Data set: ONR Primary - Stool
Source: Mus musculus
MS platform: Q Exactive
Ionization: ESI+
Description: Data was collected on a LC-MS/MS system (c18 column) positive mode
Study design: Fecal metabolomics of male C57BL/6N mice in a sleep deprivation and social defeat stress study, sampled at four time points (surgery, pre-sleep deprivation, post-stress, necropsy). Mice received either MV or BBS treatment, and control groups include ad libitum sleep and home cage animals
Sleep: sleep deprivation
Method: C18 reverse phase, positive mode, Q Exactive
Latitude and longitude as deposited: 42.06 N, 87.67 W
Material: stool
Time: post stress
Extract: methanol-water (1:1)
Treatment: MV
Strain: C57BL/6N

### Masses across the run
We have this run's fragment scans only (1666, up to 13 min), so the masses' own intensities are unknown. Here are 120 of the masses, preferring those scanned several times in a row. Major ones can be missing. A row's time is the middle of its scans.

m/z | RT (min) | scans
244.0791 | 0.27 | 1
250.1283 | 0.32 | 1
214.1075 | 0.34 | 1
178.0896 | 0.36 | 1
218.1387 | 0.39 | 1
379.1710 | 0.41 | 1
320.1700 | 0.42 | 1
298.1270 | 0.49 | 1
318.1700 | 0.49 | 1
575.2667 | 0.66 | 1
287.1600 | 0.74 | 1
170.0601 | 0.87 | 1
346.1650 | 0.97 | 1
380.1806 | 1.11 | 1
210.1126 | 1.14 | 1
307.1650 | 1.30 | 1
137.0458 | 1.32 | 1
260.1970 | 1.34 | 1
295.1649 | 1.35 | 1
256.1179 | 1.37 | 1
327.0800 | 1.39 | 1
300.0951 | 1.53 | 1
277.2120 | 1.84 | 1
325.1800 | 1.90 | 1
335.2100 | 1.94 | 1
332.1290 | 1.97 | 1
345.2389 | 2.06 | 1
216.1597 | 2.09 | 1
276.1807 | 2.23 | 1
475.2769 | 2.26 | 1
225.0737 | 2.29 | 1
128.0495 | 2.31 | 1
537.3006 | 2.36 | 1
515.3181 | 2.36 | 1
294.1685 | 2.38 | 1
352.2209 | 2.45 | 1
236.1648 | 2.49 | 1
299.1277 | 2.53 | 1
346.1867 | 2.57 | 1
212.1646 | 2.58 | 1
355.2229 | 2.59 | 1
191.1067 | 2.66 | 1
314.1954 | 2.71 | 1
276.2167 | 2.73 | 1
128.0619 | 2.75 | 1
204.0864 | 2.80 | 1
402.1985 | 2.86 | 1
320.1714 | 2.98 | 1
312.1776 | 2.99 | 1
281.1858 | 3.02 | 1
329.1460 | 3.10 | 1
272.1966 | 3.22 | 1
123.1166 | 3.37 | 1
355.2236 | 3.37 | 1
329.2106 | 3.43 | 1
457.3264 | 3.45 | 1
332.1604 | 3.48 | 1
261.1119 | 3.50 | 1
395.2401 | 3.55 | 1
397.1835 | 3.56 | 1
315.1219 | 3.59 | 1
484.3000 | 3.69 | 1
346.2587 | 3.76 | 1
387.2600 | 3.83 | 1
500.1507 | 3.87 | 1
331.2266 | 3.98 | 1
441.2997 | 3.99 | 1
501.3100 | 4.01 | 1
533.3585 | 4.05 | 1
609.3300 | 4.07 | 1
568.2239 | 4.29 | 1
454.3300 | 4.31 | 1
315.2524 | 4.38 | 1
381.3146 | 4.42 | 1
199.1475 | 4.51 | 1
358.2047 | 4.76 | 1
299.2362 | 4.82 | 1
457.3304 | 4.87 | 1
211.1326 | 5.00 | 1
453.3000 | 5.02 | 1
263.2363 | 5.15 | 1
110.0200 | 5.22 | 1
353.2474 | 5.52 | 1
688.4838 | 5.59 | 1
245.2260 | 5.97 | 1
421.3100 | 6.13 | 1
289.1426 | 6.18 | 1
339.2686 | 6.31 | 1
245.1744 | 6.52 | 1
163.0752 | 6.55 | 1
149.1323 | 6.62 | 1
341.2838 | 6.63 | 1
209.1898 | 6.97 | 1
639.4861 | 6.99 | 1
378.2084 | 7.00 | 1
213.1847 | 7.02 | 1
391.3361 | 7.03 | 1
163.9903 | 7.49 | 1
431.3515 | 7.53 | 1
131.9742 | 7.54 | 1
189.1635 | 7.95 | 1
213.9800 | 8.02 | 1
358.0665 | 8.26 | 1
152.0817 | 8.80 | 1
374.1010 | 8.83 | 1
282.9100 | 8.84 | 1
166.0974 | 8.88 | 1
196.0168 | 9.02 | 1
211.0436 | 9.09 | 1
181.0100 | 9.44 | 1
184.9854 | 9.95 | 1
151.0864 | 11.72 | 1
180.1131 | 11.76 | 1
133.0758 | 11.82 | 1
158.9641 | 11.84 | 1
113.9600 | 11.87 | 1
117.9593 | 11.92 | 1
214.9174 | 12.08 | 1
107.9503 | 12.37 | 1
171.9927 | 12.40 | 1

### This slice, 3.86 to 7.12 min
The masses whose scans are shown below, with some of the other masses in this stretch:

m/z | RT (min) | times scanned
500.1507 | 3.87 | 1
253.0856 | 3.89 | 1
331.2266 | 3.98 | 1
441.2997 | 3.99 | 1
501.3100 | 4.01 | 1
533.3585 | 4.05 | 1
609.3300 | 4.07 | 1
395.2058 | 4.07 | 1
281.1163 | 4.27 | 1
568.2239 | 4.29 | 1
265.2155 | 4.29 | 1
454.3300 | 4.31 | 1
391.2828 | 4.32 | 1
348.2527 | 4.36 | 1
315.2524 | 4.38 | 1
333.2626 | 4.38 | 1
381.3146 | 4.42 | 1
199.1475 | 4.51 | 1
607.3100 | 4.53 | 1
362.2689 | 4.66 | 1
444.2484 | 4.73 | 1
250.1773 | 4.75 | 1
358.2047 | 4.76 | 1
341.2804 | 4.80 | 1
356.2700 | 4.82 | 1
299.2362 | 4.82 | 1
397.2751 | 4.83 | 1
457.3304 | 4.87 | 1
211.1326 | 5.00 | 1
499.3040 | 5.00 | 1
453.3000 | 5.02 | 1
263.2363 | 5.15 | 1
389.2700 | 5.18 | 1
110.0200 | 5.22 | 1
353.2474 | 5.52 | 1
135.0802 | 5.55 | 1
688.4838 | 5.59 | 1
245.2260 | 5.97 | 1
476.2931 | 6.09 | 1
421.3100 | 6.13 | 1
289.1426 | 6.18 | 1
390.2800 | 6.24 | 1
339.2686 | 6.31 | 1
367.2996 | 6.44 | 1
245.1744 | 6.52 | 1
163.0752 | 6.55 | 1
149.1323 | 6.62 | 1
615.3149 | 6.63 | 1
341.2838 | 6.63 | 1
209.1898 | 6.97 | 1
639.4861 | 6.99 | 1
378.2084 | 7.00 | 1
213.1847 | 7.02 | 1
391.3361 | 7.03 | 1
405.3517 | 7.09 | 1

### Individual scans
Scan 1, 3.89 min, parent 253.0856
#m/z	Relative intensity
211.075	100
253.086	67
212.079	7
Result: Composition C16H13O3+; not identified further. (p = 0.99).
Annotated peaks: 211.075 = C14H11O2+ (loss of C2H2O); 253.086 = precursor

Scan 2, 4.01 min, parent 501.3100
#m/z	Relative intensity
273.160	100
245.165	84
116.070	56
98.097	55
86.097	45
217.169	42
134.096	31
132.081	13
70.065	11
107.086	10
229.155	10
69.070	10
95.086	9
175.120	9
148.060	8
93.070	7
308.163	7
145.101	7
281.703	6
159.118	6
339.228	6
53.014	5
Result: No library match. Ranked ion formulas (unconfirmed): C32H41N2O3+, score 0.35. By mass alone: 145.101 C11H13+, 134.096 C9H12N+, 132.081 C9H10N+, 116.070 C5H10NO2+, 107.086 C8H11+, 98.097 C6H12N+, 95.086 C7H11+, 93.070 C7H9+, 86.097 C5H12N+, 70.065 C4H8N+, 69.070 C5H9+. Often a marker: 86.097 (leucine or isoleucine immonium); isomers are possible.

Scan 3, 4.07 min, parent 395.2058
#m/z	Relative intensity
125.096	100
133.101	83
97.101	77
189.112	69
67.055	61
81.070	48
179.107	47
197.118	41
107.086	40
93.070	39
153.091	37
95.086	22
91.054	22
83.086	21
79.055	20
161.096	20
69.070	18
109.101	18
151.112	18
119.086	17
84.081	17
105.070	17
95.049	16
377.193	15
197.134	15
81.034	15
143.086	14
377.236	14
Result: Formula only (level 4): C21H30O7, [M+H]+.
Annotated peaks: 67.055 = C5H7+; 69.070 = C5H9+; 79.055 = C6H7+; 81.034 = C5H5O+; 81.070 = C6H9+; 83.086 = C6H11+; 91.054 = C7H7+; 93.070 = C7H9+; 95.049 = C6H7O+; 95.086 = C7H11+; 97.101 = C7H13+; 105.070 = C8H9+; 107.086 = C8H11+; 109.101 = C8H13+; 119.086 = C9H11+; 125.096 = C8H13O+; 133.101 = C10H13+; 143.086 = C11H11+; 151.112 = C10H15O+; 153.091 = C9H13O2+; 161.096 = C11H13O+; 179.107 = C11H15O2+; 189.112 = C9H17O4+; 197.118 = C11H17O3+

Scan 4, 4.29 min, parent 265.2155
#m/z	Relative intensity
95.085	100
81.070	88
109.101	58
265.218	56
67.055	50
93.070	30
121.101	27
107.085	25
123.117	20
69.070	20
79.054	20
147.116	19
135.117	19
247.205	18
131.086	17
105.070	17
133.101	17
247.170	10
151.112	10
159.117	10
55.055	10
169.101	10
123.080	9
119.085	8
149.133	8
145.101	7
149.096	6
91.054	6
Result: C17H30O3, seen as [M+H-H2O]+: FA 17:2;O. Only the carbons, unsaturation and extra oxygens of the chain are known. (fatty acid).
Annotated peaks: 55.055 = C4H7+; 67.055 = C5H7+; 69.070 = C5H9+; 79.054 = C6H7+; 81.070 = C6H9+; 91.054 = C7H7+; 93.070 = C7H9+; 95.085 = C7H11+; 105.070 = C8H9+; 107.085 = C8H11+; 109.101 = C8H13+; 119.085 = C9H11+; 121.101 = C9H13+; 123.080 = C8H11O+; 123.117 = C9H15+; 131.086 = C10H11+; 133.101 = C10H13+; 135.117 = C10H15+; 145.101 = C11H13+; 147.116 = C11H15+; 149.096 = C10H13O+; 149.133 = C11H17+; 265.218 = precursor

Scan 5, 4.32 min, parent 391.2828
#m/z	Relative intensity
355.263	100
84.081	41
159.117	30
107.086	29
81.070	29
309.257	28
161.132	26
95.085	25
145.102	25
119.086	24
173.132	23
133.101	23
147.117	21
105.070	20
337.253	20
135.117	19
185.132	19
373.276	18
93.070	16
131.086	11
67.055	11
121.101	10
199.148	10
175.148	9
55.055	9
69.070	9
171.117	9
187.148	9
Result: [M+H-H2O]+ of cholic acid (C24H40O5); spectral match. CC(CCC(=O)O)C1CCC2C3C(O)CC4CC(O)CCC4(C)C3CC(O)C12C. Class: Lipids and lipid-like molecules / Steroids and steroid derivatives.
Annotated peaks: 55.055 = C4H7+; 67.055 = C5H7+; 69.070 = C5H9+; 81.070 = C6H9+; 93.070 = C7H9+; 95.085 = C7H11+; 105.070 = C8H9+; 107.086 = C8H11+; 119.086 = C9H11+; 121.101 = C9H13+; 131.086 = C10H11+; 133.101 = C10H13+; 135.117 = C10H15+; 145.102 = C11H13+; 147.117 = C11H15+; 159.117 = C12H15+; 161.132 = C12H17+; 171.117 = C13H15+; 173.132 = C13H17+; 175.148 = C13H19+; 185.132 = C14H17+; 187.148 = C14H19+; 199.148 = C15H19+; 309.257 = C23H33+; 337.253 = C24H33O+ (loss of 3 H2O); 355.263 = C24H35O2+ (loss of 2 H2O)

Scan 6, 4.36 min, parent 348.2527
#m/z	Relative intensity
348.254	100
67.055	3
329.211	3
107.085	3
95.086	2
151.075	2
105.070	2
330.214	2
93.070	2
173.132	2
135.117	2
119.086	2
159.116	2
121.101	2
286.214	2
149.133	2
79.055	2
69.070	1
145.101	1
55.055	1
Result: Composition C21H34NO3+; not identified further. (p = 1.00). Class: Steroids and steroid derivatives.
Annotated peaks: 55.055 = C4H7+; 67.055 = C5H7+; 69.070 = C5H9+; 79.055 = C6H7+; 93.070 = C7H9+; 95.086 = C7H11+; 105.070 = C8H9+; 107.085 = C8H11+; 119.086 = C9H11+; 121.101 = C9H13+; 135.117 = C10H15+; 145.101 = C11H13+; 149.133 = C11H17+; 151.075 = C9H11O2+; 159.116 = C12H15+; 173.132 = C13H17+; 348.254 = precursor

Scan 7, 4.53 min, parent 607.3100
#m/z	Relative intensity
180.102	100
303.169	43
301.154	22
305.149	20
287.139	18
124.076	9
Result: Ion formula probably C33H43N4O7+. (p = 0.82). Class: Tetrapyrroles and derivatives.
Annotated peaks: 124.076 = C7H10NO+; 180.102 = C10H14NO2+; 287.139 = C16H19N2O3+; 301.154 = C17H21N2O3+; 303.169 = C17H23N2O3+; 305.149 = C16H21N2O4+

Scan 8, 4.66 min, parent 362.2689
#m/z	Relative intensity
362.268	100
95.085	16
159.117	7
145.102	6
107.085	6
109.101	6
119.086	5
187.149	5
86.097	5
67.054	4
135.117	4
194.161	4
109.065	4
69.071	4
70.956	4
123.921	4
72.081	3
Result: Composition C22H36NO3+; not identified further. (p = 0.97).
Annotated peaks: 67.054 = C5H7+; 69.071 = C5H9+; 72.081 = C4H10N+; 86.097 = C5H12N+; 95.085 = C7H11+; 107.085 = C8H11+; 109.065 = C7H9O+; 109.101 = C8H13+; 119.086 = C9H11+; 135.117 = C10H15+; 145.102 = C11H13+; 159.117 = C12H15+; 362.268 = precursor

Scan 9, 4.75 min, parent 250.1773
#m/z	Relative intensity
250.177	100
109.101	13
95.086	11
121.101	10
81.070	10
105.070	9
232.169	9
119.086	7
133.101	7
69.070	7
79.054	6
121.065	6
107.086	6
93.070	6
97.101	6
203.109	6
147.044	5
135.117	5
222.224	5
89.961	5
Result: Composition C13H25NNaO2+; not identified further. Another ion of the same compound would help confirm this. (p = 0.98).
Annotated peaks: 69.070 = C5H9+; 79.054 = C6H7+; 81.070 = C6H9+; 93.070 = C7H9+; 95.086 = C7H11+; 97.101 = C7H13+; 105.070 = C8H9+; 107.086 = C8H11+; 109.101 = C8H13+; 119.086 = C9H11+; 121.065 = C8H9O+; 121.101 = C9H13+; 133.101 = C10H13+; 135.117 = C10H15+; 250.177 = precursor

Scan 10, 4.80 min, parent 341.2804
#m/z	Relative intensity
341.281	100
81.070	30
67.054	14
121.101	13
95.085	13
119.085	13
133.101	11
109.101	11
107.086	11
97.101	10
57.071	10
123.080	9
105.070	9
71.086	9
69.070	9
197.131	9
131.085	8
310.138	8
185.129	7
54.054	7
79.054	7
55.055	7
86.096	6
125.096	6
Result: Ion formula probably C19H37N2O3+. A better scan would help confirm this. (p = 0.83).
Annotated peaks: 55.055 = C4H7+; 57.071 = C4H9+; 67.054 = C5H7+; 69.070 = C5H9+; 71.086 = C5H11+; 79.054 = C6H7+; 81.070 = C6H9+; 86.096 = C5H12N+; 95.085 = C7H11+; 97.101 = C7H13+; 105.070 = C8H9+; 107.086 = C8H11+; 109.101 = C8H13+; 119.085 = C9H11+; 121.101 = C9H13+; 123.080 = C8H11O+; 125.096 = C8H13O+; 131.085 = C10H11+; 133.101 = C10H13+; 185.129 = C9H17N2O2+; 341.281 = precursor

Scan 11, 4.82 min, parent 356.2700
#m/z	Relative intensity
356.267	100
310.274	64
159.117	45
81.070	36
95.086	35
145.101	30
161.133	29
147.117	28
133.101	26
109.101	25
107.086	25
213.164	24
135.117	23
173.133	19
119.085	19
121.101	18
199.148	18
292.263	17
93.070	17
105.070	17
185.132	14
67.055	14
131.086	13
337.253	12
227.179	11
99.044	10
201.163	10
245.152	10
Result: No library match. Ranked ion formulas (unconfirmed): C20H39NO2P+, score 0.10. By mass alone: 173.133 C13H17+, 161.133 C12H17+, 159.117 C12H15+, 147.117 C11H15+, 145.101 C11H13+, 135.117 C10H15+, 133.101 C10H13+, 131.086 C10H11+, 121.101 C9H13+, 119.085 C9H11+, 109.101 C8H13+, 107.086 C8H11+, 105.070 C8H9+, 99.044 C5H7O2+, 95.086 C7H11+, 93.070 C7H9+, 81.070 C6H9+, 67.055 C5H7+.

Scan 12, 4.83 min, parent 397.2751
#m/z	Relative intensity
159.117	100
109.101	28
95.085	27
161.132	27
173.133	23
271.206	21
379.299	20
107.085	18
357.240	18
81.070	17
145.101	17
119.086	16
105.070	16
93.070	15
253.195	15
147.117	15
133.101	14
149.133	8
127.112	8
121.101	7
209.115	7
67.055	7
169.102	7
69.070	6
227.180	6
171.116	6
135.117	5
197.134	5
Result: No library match. Ranked ion formulas (unconfirmed): C26H37O3+, score 0.30. By mass alone: 173.133 C13H17+, 171.116 C13H15+, 169.102 C13H13+, 161.132 C12H17+, 159.117 C12H15+, 149.133 C11H17+, 147.117 C11H15+, 145.101 C11H13+, 135.117 C10H15+, 133.101 C10H13+, 127.112 C8H15O+, 121.101 C9H13+, 119.086 C9H11+, 109.101 C8H13+, 107.085 C8H11+, 105.070 C8H9+, 95.085 C7H11+, 93.070 C7H9+, 81.070 C6H9+, 69.070 C5H9+, 67.055 C5H7+.

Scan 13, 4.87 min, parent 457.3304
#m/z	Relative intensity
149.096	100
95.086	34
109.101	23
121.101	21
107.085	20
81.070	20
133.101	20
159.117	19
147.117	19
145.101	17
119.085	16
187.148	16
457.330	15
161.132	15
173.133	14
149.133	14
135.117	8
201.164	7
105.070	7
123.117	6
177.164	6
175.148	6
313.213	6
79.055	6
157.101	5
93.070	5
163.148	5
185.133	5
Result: Composition C29H45O4+; not identified further. (p = 1.00).
Annotated peaks: 79.055 = C6H7+; 81.070 = C6H9+; 93.070 = C7H9+; 95.086 = C7H11+; 105.070 = C8H9+; 107.085 = C8H11+; 109.101 = C8H13+; 119.085 = C9H11+; 121.101 = C9H13+; 123.117 = C9H15+; 133.101 = C10H13+; 135.117 = C10H15+; 145.101 = C11H13+; 147.117 = C11H15+; 149.096 = C10H13O+; 149.133 = C11H17+; 157.101 = C12H13+; 159.117 = C12H15+; 161.132 = C12H17+; 163.148 = C12H19+; 173.133 = C13H17+; 175.148 = C13H19+; 177.164 = C13H21+; 185.133 = C14H17+; 187.148 = C14H19+; 201.164 = C15H21+; 457.330 = precursor

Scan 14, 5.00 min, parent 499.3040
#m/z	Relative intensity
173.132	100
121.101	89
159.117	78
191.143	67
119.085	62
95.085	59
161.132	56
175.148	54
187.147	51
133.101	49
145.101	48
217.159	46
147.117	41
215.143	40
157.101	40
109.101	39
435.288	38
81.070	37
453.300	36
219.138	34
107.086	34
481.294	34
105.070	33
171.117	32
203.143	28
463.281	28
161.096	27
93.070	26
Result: Composition C30H43O6+; not identified further. (p = 1.00). Class: Prenol lipids.
Annotated peaks: 81.070 = C6H9+; 93.070 = C7H9+; 95.085 = C7H11+; 105.070 = C8H9+; 107.086 = C8H11+; 109.101 = C8H13+; 119.085 = C9H11+; 121.101 = C9H13+; 133.101 = C10H13+; 145.101 = C11H13+; 147.117 = C11H15+; 157.101 = C12H13+; 159.117 = C12H15+; 161.096 = C11H13O+; 161.132 = C12H17+; 171.117 = C13H15+; 173.132 = C13H17+; 175.148 = C13H19+; 187.147 = C14H19+; 191.143 = C13H19O+; 203.143 = C14H19O+; 215.143 = C15H19O+; 217.159 = C15H21O+; 219.138 = C14H19O2+; 435.288 = C29H39O3+ (loss of CH2O2 + H2O); 453.300 = C29H41O4+ (loss of CH2O2); 481.294 = C30H41O5+ (loss of H2O)

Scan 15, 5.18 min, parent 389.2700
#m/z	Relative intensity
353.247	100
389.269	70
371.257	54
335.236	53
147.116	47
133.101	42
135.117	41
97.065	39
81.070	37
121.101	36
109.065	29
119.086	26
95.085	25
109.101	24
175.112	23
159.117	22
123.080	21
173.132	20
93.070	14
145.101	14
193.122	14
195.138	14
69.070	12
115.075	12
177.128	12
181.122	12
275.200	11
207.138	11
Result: Level 3: related to the [M+H-H2O]+ ion of Deoxycholic acid, CC(CCC(=O)O)C1CCC2C3CCC4CC(O)CCC4(C)C3CC(O)C12C, with +O -H2 (+13.9793 Da). Ion formula C24H37O4+. The formula is firmer than the structure.
Annotated peaks: 69.070 = C5H9+; 81.070 = C6H9+; 93.070 = C7H9+; 95.085 = C7H11+; 97.065 = C6H9O+; 109.065 = C7H9O+; 109.101 = C8H13+; 119.086 = C9H11+; 121.101 = C9H13+; 123.080 = C8H11O+; 133.101 = C10H13+; 135.117 = C10H15+; 145.101 = C11H13+; 147.116 = C11H15+; 159.117 = C12H15+; 173.132 = C13H17+; 175.112 = C12H15O+; 177.128 = C12H17O+; 181.122 = C11H17O2+; 193.122 = C12H17O2+; 275.200 = C18H27O2+; 335.236 = C24H31O+ (loss of 3 H2O); 353.247 = C24H33O2+ (loss of 2 H2O); 371.257 = C24H35O3+ (loss of H2O); 389.269 = precursor

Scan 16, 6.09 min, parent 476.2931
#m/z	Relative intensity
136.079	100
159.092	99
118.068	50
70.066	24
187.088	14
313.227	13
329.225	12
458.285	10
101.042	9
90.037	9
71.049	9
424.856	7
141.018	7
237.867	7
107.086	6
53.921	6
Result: C26H42N3O3S+; most likely C26H41N3O3S as [M+H]+. No structure assigned. (p = 0.95). Class: Carboxylic acids and derivatives.
Possible structures for C26H41N3O3S [M+H]+ (probability): CCCCCCCCCC(=O)NC(Cc1c[nH]c2ccccc12)C(=O)NC(CO)CCSC (in silico), p=17%; other, p=83%
Annotated peaks: 70.066 = C4H8N+; 71.049 = C4H7O+; 90.037 = C3H8NS+; 101.042 = C5H9S+; 107.086 = C8H11+; 118.068 = C5H12NS+; 136.079 = C5H14NOS+; 159.092 = C10H11N2+; 313.227 = C20H29N2O+; 458.285 = C26H40N3O2S+ (loss of H2O)

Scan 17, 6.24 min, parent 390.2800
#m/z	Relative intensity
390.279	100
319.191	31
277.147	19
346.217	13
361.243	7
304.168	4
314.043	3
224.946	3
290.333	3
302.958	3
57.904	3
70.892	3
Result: Ion formula probably C27H36NO+. A better scan would help confirm this.

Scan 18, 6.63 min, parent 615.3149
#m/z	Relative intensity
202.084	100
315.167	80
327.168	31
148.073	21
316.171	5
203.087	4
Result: C33H44N4NaO6+; most likely C33H44N4O6 as [M+Na]+. No structure assigned. (p = 0.97). Class: Tetrapyrroles and derivatives.
Possible structures for C33H44N4O6 [M+Na]+ (probability): C=CC1=C(C)C(Cc2[nH]c(CC3=C(CCC(=O)O)C(C)C(=CC4NC(=O)C(C)C4CC)N3)c(CCC(=O)O)c2C)NC1=O, p=14%; other, p=86%
Annotated peaks: 148.073 = C7H11NNaO+; 202.084 = C10H13NNaO2+

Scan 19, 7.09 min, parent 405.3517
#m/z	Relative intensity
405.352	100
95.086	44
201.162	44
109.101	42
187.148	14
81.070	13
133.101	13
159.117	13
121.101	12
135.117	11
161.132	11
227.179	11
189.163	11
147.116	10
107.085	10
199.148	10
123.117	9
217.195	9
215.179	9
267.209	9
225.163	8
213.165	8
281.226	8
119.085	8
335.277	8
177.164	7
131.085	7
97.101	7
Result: C30H45+; most likely C30H48O2 as [M+H-2H2O]+. No structure assigned. (p = 0.81).
Annotated peaks: 81.070 = C6H9+; 95.086 = C7H11+; 97.101 = C7H13+; 107.085 = C8H11+; 109.101 = C8H13+; 119.085 = C9H11+; 121.101 = C9H13+; 123.117 = C9H15+; 131.085 = C10H11+; 133.101 = C10H13+; 135.117 = C10H15+; 147.116 = C11H15+; 159.117 = C12H15+; 161.132 = C12H17+; 177.164 = C13H21+; 187.148 = C14H19+; 189.163 = C14H21+; 199.148 = C15H19+; 213.165 = C16H21+; 215.179 = C16H23+; 217.195 = C16H25+; 225.163 = C17H21+; 227.179 = C17H23+; 267.209 = C20H27+; 281.226 = C21H29+; 405.352 = precursor

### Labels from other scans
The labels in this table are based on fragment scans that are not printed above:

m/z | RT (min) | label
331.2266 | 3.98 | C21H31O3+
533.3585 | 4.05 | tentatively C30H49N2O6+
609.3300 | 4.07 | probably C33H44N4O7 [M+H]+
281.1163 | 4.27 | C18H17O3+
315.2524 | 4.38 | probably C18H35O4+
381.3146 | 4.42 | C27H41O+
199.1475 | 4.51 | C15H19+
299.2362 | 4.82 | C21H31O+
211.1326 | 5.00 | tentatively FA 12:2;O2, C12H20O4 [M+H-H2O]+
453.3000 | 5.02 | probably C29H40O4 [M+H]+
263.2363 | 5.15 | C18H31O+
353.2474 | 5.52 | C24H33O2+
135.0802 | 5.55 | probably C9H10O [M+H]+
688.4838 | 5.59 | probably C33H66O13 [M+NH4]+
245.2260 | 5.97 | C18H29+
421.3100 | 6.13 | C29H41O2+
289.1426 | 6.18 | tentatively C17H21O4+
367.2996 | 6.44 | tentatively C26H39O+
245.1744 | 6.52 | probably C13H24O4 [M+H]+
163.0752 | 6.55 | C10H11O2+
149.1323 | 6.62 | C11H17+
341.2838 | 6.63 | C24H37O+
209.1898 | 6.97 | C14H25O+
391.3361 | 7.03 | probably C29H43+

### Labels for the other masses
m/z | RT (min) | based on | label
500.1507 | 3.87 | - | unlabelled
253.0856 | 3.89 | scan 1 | C16H13O3+
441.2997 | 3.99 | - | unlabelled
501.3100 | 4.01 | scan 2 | unlabelled
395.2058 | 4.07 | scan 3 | probably C21H30O7 [M+H]+
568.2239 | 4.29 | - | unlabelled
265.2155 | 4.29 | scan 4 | putatively FA 17:2;O, C17H30O3 [M+H-H2O]+
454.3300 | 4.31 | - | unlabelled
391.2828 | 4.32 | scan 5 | putatively cholic acid, C24H40O5 [M+H-H2O]+
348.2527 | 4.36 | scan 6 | C21H34NO3+
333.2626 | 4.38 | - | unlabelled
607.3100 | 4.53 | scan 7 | tentatively C33H43N4O7+
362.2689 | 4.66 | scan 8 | C22H36NO3+
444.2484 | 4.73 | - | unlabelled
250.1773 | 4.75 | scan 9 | probably C13H25NNaO2+
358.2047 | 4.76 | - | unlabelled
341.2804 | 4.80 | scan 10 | tentatively C19H37N2O3+
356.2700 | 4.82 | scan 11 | unlabelled
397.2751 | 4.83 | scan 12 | unlabelled
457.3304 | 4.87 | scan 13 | C29H45O4+
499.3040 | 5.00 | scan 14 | C30H43O6+
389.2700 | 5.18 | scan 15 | C24H37O4+
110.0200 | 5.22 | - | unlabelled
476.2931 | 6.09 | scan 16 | probably C26H41N3O3S [M+H]+
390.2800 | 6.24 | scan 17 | tentatively C27H36NO+
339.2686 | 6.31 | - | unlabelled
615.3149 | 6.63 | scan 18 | probably C33H44N4O6 [M+Na]+
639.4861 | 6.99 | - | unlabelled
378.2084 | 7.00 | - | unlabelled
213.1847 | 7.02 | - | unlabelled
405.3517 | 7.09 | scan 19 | probably C30H48O2 [M+H-2H2O]+